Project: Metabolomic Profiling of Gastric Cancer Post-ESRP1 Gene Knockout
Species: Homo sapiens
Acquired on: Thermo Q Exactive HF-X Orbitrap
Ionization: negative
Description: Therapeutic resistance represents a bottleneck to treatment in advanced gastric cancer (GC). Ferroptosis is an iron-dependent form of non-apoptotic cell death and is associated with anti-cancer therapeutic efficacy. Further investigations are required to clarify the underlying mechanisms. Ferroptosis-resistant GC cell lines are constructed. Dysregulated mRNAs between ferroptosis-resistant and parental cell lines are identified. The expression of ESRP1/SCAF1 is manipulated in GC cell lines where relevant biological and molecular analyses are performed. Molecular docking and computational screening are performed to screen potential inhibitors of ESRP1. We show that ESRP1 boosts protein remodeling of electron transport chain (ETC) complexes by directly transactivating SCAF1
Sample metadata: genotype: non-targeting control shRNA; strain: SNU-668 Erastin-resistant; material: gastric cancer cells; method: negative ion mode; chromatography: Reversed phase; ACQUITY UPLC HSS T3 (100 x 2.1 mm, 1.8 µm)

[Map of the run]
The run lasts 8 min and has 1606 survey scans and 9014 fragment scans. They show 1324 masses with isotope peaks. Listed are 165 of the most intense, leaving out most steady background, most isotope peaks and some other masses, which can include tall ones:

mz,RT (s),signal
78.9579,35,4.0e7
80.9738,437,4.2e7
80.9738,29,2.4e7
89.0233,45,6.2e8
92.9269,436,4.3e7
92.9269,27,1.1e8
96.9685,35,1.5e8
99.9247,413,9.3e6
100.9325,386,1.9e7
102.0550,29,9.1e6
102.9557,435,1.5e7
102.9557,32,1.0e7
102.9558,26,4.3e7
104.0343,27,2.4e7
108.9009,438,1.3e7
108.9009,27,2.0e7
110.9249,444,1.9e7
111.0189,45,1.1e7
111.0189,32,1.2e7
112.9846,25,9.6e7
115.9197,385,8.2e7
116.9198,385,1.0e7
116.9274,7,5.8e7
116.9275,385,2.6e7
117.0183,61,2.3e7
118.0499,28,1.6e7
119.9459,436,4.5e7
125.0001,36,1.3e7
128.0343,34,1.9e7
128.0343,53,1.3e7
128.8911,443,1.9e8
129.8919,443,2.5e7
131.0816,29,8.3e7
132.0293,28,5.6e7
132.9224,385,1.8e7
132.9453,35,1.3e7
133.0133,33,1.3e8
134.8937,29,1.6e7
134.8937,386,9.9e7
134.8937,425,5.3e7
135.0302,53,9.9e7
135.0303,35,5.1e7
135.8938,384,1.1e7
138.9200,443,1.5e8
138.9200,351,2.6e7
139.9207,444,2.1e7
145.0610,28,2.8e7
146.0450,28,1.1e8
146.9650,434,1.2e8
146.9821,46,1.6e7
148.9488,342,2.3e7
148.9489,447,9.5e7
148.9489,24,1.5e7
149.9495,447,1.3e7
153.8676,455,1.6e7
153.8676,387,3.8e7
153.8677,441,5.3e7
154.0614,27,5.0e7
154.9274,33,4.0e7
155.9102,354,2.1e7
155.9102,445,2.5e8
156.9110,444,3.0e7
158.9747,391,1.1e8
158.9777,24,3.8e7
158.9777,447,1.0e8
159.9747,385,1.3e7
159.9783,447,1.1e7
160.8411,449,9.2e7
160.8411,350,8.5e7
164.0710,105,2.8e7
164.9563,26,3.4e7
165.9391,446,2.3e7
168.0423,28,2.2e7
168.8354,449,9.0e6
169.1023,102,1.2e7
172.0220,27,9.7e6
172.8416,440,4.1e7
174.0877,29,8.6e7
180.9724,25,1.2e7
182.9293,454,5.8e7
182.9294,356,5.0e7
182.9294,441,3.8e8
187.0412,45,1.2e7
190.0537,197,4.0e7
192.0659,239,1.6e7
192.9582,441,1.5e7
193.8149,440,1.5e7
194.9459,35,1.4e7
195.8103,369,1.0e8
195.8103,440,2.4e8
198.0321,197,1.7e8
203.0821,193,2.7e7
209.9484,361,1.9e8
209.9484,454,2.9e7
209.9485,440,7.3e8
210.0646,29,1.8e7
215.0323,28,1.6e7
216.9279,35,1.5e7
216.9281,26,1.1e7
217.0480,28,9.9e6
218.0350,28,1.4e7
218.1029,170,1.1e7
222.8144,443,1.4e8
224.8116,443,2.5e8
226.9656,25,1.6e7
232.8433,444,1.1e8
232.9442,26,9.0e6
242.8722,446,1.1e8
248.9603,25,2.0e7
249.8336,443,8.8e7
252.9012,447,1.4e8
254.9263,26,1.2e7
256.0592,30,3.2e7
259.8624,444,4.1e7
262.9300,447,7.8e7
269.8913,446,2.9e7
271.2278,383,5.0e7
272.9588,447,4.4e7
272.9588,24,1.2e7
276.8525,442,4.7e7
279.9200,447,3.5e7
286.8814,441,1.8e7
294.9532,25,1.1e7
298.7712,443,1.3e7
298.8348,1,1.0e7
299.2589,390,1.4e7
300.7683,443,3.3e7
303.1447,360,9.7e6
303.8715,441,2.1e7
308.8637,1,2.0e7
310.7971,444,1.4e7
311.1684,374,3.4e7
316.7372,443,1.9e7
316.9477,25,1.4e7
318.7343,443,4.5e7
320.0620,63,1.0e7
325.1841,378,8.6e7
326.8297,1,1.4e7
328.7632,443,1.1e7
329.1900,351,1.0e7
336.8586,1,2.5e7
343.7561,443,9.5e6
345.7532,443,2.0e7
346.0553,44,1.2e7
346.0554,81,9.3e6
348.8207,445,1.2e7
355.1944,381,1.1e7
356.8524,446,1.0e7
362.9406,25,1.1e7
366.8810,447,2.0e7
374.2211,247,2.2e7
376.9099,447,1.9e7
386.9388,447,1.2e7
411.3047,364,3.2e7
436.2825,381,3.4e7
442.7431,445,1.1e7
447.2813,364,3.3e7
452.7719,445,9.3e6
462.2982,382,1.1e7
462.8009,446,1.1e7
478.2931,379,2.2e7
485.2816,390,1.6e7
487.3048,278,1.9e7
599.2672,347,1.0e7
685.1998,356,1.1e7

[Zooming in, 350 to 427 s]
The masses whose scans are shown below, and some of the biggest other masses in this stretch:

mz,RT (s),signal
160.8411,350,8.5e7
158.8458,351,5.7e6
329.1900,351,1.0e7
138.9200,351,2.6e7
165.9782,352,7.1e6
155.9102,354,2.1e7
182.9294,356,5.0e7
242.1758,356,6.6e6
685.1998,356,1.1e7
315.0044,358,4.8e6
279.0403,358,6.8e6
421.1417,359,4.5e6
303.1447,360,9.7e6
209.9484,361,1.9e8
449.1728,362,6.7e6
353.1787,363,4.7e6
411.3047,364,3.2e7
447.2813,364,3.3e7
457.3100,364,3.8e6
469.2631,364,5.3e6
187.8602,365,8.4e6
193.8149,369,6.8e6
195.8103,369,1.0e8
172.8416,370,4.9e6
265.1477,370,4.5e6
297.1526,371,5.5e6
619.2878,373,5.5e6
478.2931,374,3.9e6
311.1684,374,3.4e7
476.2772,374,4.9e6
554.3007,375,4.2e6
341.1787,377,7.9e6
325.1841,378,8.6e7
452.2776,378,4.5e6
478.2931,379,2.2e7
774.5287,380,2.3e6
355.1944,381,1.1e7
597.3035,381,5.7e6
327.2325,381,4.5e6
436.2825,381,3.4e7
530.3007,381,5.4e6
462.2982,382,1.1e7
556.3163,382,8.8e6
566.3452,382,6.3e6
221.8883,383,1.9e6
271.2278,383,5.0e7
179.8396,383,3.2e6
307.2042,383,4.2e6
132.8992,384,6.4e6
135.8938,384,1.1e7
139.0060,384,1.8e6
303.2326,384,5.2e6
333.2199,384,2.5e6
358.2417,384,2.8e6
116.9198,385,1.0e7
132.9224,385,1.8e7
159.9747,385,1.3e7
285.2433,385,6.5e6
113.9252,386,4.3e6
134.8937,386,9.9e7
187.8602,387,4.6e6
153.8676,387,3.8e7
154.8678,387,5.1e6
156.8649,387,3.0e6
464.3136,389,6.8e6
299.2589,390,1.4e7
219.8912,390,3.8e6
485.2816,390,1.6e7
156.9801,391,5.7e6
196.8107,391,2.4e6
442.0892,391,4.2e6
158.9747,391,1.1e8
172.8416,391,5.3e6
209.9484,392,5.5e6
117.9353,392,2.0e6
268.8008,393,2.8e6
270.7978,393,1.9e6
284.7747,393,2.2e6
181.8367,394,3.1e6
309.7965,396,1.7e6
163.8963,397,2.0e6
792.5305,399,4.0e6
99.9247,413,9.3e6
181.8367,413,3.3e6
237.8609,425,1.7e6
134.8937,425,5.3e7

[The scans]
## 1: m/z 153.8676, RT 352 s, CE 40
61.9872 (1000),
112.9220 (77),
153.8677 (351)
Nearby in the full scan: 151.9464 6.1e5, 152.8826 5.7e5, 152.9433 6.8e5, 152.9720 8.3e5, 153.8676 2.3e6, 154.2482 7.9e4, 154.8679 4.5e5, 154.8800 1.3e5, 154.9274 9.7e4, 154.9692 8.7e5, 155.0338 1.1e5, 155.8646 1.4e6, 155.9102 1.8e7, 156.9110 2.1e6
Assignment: Likely inorganic or metal-containing ion. A better scan would help confirm this.

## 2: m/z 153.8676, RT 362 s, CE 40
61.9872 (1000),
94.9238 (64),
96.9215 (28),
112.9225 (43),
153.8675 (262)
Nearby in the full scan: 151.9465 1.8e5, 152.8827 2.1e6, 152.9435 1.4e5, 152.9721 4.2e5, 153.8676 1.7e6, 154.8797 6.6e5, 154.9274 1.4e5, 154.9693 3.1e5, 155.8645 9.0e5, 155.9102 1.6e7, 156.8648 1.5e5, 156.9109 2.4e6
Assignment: Likely inorganic or metal-containing ion. A better scan would help confirm this.

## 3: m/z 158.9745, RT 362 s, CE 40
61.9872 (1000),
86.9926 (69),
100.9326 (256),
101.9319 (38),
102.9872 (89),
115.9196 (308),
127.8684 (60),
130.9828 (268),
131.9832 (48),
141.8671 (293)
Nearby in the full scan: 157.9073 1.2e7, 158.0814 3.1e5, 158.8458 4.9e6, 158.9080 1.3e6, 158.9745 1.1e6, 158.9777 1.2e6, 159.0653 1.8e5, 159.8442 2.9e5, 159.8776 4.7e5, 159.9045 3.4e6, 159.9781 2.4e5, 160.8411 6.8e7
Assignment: Likely inorganic or metal-containing ion. The spectrum may be mixed.

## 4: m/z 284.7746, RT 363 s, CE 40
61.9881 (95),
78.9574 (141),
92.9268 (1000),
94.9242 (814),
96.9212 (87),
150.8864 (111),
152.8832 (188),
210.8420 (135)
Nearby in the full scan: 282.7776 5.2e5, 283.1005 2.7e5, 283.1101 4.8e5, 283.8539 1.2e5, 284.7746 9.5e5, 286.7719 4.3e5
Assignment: Likely inorganic or metal-containing ion.

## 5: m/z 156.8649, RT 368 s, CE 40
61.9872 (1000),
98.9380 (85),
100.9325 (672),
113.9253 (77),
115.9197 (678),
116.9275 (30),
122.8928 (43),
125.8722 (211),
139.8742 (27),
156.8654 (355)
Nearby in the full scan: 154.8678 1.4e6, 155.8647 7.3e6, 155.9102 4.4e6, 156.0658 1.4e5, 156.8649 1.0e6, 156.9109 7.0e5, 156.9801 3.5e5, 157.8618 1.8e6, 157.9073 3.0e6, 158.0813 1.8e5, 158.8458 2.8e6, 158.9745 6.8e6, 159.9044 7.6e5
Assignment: Likely inorganic or metal-containing ion. The spectrum may be mixed.

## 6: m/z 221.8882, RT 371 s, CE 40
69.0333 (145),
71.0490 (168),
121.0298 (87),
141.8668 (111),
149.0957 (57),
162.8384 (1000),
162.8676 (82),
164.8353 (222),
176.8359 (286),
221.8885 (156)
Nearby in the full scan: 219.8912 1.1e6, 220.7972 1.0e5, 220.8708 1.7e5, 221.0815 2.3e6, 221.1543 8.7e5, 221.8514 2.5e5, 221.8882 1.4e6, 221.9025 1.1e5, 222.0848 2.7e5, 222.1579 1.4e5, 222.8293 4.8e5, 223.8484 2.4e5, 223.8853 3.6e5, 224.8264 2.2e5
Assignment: Likely inorganic or metal-containing ion. The spectrum may be mixed.

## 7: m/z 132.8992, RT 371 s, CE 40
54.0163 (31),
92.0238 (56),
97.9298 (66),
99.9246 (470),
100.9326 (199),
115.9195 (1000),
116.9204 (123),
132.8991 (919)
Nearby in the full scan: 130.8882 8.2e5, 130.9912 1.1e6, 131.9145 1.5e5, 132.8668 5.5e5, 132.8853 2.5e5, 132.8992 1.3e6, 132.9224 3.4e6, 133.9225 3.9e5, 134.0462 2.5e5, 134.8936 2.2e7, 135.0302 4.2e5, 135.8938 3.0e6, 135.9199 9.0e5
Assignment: Likely inorganic or metal-containing ion. The spectrum may be mixed.

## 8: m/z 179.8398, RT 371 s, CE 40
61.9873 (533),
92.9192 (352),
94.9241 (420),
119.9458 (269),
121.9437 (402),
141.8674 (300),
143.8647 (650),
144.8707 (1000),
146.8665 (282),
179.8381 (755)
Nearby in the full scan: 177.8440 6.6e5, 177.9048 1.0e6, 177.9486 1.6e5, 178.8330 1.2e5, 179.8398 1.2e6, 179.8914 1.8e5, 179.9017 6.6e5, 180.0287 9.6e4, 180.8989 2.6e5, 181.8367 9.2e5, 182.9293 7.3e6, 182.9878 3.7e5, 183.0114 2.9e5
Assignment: Likely inorganic or metal-containing ion.

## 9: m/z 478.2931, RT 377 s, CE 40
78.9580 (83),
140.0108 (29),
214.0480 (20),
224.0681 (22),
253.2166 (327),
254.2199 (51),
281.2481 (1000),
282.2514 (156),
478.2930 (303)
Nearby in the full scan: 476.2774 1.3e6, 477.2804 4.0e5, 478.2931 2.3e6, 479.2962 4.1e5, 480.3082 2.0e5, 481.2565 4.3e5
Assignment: Lipid: LPE 18:1 (C23H46NO7P, [M-H]-).
Peak assignments:
  78.9580 O3P-
  253.2166 C16H29O2-
  478.2930 precursor

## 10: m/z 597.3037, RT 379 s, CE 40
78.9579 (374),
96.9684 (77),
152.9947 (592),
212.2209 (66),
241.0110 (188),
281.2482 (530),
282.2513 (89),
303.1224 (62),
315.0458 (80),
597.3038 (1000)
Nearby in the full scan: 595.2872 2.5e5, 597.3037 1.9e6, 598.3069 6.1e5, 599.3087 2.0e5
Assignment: lysophosphatidylinositol; LPI 18:1; C27H51O12P; [M-H]-.
Peak assignments:
  78.9579 O3P-
  96.9684 H2O4P-
  152.9947 C3H6O5P-
  241.0110 C6H10O8P-
  303.1224 C17H19O5-
  315.0458 C9H16O10P-
  597.3038 precursor

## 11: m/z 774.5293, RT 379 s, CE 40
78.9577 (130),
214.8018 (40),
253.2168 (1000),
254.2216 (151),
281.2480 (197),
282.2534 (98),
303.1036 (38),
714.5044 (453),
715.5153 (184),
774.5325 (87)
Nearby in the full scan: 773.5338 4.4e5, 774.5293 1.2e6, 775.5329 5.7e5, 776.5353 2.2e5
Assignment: phosphatidylcholine; PC 16:1_16:1; C40H76NO8P; [M+HCOO]-. Double-bond positions are not determined.
Peak assignments:
  78.9577 O3P-
  714.5044 C39H73NO8P-
  774.5325 precursor

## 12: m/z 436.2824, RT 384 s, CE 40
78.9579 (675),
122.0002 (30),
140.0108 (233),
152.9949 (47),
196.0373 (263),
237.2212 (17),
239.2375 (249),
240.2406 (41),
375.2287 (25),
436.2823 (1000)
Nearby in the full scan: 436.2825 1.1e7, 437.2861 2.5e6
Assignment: The ion is C21H43NO6P-.
Peak assignments:
  78.9579 O3P-
  122.0002 C2H5NO3P-
  140.0108 C2H7NO4P-
  152.9949 C3H6O5P-
  196.0373 C5H11NO5P-
  436.2823 precursor

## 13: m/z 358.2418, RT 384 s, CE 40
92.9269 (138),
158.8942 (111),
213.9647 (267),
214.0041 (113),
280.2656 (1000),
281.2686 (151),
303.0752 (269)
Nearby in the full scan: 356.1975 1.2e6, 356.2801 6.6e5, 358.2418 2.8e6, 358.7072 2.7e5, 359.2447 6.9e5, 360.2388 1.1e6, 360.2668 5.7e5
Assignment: Tentative composition C19H36NO3S-.

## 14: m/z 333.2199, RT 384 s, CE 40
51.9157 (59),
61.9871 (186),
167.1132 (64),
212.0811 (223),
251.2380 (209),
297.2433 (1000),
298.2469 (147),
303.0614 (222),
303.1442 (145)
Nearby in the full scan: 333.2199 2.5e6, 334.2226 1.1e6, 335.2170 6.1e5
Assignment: The ion is C18H34ClO3-. Another ion of the same compound would help confirm this.

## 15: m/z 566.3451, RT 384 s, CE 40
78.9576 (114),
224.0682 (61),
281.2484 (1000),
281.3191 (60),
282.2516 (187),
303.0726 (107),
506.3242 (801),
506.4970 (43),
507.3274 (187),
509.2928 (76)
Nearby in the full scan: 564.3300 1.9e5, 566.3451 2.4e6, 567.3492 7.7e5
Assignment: LPC 18:1, C26H52NO7P, [M+HCOO]-; lysophosphatidylcholine by its class-specific fragments.
Peak assignments:
  78.9576 O3P-
  224.0682 C7H15NO5P-
  281.3191 C20H41-

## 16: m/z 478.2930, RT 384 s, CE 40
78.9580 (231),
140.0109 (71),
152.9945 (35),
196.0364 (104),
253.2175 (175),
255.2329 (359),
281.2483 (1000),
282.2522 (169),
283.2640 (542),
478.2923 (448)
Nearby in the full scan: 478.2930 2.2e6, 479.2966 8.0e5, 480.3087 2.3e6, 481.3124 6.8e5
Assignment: LPE 18:1, C23H46NO7P, [M-H]-; lysophosphatidylethanolamine by its class-specific fragments. The chain is known only by its carbons and double bonds.
Peak assignments:
  78.9580 O3P-
  140.0109 C2H7NO4P-
  196.0364 C5H11NO5P-
  478.2923 precursor

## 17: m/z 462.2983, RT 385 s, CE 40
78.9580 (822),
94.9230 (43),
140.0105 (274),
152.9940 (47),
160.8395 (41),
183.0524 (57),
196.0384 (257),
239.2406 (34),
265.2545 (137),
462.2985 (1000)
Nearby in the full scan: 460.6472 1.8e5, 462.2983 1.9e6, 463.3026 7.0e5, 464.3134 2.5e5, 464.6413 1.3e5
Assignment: Ion C23H45NO6P-, likely [M-H]- of C23H46NO6P; structure open. Class: Glycerophospholipids.
Peak assignments:
  78.9580 O3P-
  140.0105 C2H7NO4P-
  152.9940 C3H6O5P-
  462.2985 precursor

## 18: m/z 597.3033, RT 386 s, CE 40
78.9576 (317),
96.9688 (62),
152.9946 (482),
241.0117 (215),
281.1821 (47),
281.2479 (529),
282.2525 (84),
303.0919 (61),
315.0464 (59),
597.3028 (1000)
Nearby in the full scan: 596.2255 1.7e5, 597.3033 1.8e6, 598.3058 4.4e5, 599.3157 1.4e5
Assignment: Fragments are those of a lysophosphatidylinositol. Mass fits LPI 18:1, C27H51O12P, as [M-H]-.
Peak assignments:
  78.9576 O3P-
  96.9688 H2O4P-
  152.9946 C3H6O5P-
  315.0464 C9H16O10P-
  597.3028 precursor

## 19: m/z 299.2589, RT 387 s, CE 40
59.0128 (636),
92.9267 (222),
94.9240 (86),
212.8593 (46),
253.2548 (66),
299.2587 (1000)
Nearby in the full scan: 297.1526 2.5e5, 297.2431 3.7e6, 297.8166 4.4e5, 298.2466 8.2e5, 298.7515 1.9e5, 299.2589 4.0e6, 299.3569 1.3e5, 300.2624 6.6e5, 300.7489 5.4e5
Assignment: The ion is C18H35O3-. Class: Fatty Acyls.
Peak assignments:
  59.0128 C2H3O2-
  299.2587 precursor

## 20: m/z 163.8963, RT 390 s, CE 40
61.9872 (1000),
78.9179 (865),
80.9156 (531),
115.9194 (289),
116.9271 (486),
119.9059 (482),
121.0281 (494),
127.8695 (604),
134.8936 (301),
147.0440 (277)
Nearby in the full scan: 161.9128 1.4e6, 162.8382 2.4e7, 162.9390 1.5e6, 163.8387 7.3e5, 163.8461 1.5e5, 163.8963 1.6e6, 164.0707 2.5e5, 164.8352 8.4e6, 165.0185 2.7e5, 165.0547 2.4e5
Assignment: Likely inorganic or metal-containing ion.

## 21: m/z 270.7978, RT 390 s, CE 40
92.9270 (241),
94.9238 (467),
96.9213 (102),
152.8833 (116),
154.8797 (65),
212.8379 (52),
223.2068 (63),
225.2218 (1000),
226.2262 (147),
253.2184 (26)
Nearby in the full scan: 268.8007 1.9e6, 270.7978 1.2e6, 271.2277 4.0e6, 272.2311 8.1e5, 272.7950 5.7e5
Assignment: Likely inorganic or metal-containing ion. The spectrum may be mixed.

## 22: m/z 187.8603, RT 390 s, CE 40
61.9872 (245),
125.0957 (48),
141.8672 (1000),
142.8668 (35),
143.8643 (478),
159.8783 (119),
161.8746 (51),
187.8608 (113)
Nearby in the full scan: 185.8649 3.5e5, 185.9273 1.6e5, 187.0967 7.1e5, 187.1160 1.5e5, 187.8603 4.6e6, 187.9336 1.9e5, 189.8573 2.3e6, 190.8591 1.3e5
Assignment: Likely inorganic or metal-containing ion.

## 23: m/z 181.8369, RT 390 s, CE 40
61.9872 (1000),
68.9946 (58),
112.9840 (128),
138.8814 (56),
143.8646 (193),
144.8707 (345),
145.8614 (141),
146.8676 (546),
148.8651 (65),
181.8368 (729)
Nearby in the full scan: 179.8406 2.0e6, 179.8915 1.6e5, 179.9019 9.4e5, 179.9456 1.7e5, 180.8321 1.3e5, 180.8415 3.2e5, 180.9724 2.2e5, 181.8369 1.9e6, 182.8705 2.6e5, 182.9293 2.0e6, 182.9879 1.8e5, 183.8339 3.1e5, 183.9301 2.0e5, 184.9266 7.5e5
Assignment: Likely inorganic or metal-containing ion.

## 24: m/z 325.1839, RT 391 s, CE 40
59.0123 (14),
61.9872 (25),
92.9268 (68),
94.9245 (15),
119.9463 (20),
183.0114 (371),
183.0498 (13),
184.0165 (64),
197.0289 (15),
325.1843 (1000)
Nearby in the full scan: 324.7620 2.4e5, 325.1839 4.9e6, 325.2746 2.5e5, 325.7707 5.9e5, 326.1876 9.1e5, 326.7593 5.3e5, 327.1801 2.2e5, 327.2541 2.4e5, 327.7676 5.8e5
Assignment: Ranked ion formulas (unconfirmed): C18H29O3S- 0.22. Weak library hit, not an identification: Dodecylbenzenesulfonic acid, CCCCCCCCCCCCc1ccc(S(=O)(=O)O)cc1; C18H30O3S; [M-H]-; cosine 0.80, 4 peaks.

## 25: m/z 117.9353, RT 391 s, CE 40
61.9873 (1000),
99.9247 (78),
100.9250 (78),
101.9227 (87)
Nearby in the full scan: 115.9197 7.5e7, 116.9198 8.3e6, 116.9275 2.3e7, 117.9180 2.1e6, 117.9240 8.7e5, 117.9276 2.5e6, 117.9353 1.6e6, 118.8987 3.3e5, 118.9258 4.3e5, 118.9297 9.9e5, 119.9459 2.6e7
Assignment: Likely inorganic or metal-containing ion. The spectrum may be mixed.

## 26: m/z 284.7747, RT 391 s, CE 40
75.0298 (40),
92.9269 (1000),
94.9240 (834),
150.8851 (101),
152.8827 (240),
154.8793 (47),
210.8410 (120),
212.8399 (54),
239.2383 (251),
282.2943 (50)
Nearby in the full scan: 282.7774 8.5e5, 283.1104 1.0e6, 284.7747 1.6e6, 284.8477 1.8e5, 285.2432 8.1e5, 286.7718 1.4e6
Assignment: Likely inorganic or metal-containing ion.

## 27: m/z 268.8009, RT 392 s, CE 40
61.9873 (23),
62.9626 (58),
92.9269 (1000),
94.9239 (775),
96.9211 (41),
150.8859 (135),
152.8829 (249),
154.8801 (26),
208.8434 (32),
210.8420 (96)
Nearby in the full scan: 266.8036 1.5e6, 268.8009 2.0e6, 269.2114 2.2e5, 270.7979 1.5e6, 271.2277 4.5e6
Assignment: Likely inorganic or metal-containing ion.

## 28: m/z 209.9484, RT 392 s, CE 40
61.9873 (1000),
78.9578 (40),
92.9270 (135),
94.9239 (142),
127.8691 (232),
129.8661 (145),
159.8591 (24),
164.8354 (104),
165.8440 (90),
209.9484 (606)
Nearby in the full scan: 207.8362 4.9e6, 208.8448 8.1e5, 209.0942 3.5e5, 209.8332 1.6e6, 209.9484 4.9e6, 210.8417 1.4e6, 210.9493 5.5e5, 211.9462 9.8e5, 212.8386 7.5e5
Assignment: Likely inorganic or metal-containing ion.

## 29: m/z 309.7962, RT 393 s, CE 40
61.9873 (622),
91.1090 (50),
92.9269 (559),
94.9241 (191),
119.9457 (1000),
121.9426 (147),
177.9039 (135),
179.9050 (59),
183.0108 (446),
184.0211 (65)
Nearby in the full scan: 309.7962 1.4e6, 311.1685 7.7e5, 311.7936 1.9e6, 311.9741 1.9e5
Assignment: Likely inorganic or metal-containing ion.

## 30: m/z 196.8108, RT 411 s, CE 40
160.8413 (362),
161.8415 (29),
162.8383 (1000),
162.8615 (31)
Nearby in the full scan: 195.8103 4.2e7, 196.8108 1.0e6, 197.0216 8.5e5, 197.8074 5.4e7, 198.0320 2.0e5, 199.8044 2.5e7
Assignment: Likely inorganic or metal-containing ion.

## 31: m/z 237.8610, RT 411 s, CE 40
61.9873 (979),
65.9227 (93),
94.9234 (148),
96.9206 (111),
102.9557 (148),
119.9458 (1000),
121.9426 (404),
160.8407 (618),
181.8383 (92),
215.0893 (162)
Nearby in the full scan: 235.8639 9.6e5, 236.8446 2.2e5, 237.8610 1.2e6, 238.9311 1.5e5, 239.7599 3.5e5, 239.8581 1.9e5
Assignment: Likely inorganic or metal-containing ion.

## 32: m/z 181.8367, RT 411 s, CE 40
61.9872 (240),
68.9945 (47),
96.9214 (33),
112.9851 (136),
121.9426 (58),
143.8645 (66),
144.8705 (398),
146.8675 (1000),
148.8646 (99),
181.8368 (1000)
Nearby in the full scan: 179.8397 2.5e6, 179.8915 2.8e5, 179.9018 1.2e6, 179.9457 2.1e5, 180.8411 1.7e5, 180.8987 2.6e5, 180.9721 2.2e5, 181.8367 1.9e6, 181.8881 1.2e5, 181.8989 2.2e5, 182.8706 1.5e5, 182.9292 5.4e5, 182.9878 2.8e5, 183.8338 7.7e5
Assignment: Likely inorganic or metal-containing ion.

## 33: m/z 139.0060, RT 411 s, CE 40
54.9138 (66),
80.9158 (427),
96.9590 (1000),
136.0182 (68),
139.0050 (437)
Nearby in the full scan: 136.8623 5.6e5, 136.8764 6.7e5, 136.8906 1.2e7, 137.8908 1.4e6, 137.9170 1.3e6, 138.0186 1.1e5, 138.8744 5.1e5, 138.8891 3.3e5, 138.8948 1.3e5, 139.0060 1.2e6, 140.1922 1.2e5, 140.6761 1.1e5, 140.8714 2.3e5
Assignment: Likely inorganic or metal-containing ion.

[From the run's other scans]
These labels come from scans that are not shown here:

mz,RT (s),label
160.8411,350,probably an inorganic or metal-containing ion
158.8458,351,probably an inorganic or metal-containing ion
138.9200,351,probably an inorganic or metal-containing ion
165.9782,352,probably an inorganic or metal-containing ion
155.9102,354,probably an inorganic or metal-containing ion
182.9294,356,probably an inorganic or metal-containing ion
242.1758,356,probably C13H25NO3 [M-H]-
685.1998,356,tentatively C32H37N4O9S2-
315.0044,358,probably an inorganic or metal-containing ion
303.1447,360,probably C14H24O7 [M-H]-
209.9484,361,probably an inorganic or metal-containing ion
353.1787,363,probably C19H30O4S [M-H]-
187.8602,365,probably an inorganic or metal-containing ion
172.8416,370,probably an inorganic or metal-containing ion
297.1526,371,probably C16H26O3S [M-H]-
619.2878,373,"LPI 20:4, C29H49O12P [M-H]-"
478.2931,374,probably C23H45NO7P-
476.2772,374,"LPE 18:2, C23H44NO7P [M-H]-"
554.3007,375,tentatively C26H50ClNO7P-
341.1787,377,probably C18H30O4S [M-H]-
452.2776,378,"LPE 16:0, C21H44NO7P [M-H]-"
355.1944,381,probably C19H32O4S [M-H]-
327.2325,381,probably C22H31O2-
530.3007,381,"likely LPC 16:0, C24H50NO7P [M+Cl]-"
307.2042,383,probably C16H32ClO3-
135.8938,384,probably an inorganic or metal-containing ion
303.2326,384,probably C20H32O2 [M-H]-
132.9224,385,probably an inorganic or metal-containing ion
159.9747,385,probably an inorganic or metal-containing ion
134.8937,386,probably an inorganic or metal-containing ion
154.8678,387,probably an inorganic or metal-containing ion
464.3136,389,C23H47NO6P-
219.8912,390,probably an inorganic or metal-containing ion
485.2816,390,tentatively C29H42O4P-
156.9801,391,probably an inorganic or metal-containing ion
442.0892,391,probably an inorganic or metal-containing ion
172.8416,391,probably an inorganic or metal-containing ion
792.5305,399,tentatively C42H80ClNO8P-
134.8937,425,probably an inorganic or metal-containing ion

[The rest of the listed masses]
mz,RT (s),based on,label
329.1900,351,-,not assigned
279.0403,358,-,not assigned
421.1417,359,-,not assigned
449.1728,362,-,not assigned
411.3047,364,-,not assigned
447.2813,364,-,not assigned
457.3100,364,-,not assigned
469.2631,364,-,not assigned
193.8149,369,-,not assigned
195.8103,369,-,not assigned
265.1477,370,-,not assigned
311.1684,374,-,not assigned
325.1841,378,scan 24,not assigned
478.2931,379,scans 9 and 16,"LPE 18:1, C23H46NO7P [M-H]-"
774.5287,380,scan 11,"PC 16:1_16:1, C40H76NO8P [M+HCOO]-"
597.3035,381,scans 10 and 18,"LPI 18:1, C27H51O12P [M-H]-"
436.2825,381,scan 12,C21H43NO6P-
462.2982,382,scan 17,probably C23H46NO6P [M-H]-
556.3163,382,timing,probably [M+Cl]- of the molecule that gives 566.3452 (LPC 18:1)
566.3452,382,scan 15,"LPC 18:1, C26H52NO7P [M+HCOO]-"
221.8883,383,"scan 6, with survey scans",probably an isotope peak of 219.8912
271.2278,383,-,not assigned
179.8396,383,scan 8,probably an inorganic or metal-containing ion
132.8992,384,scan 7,probably an inorganic or metal-containing ion
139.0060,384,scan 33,probably an inorganic or metal-containing ion
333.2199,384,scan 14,probably C18H34ClO3-
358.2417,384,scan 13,tentatively C19H36NO3S-
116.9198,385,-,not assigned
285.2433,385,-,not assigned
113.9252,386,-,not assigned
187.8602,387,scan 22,probably an inorganic or metal-containing ion
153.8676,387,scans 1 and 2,probably an inorganic or metal-containing ion
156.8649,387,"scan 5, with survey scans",probably an isotope peak of 154.8678
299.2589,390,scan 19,C18H35O3-
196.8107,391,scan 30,probably an inorganic or metal-containing ion
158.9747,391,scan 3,probably an inorganic or metal-containing ion
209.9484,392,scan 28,probably an inorganic or metal-containing ion
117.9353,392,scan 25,probably an inorganic or metal-containing ion
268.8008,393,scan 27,probably an inorganic or metal-containing ion
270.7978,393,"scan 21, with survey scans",probably an isotope peak of 268.8008
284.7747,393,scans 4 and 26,probably an inorganic or metal-containing ion
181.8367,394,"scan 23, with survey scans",probably an isotope peak of 179.8398
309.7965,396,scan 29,probably an inorganic or metal-containing ion
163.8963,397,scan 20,probably an inorganic or metal-containing ion
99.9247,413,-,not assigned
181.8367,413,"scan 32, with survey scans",probably an isotope peak of 179.8397
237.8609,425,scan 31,probably an inorganic or metal-containing ion

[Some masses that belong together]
- At 382 s, 2 masses probably come from one molecule, LPC 18:1 (C26H52NO7P): 566.3452 [M+HCOO]- and 556.3163 [M+Cl]-.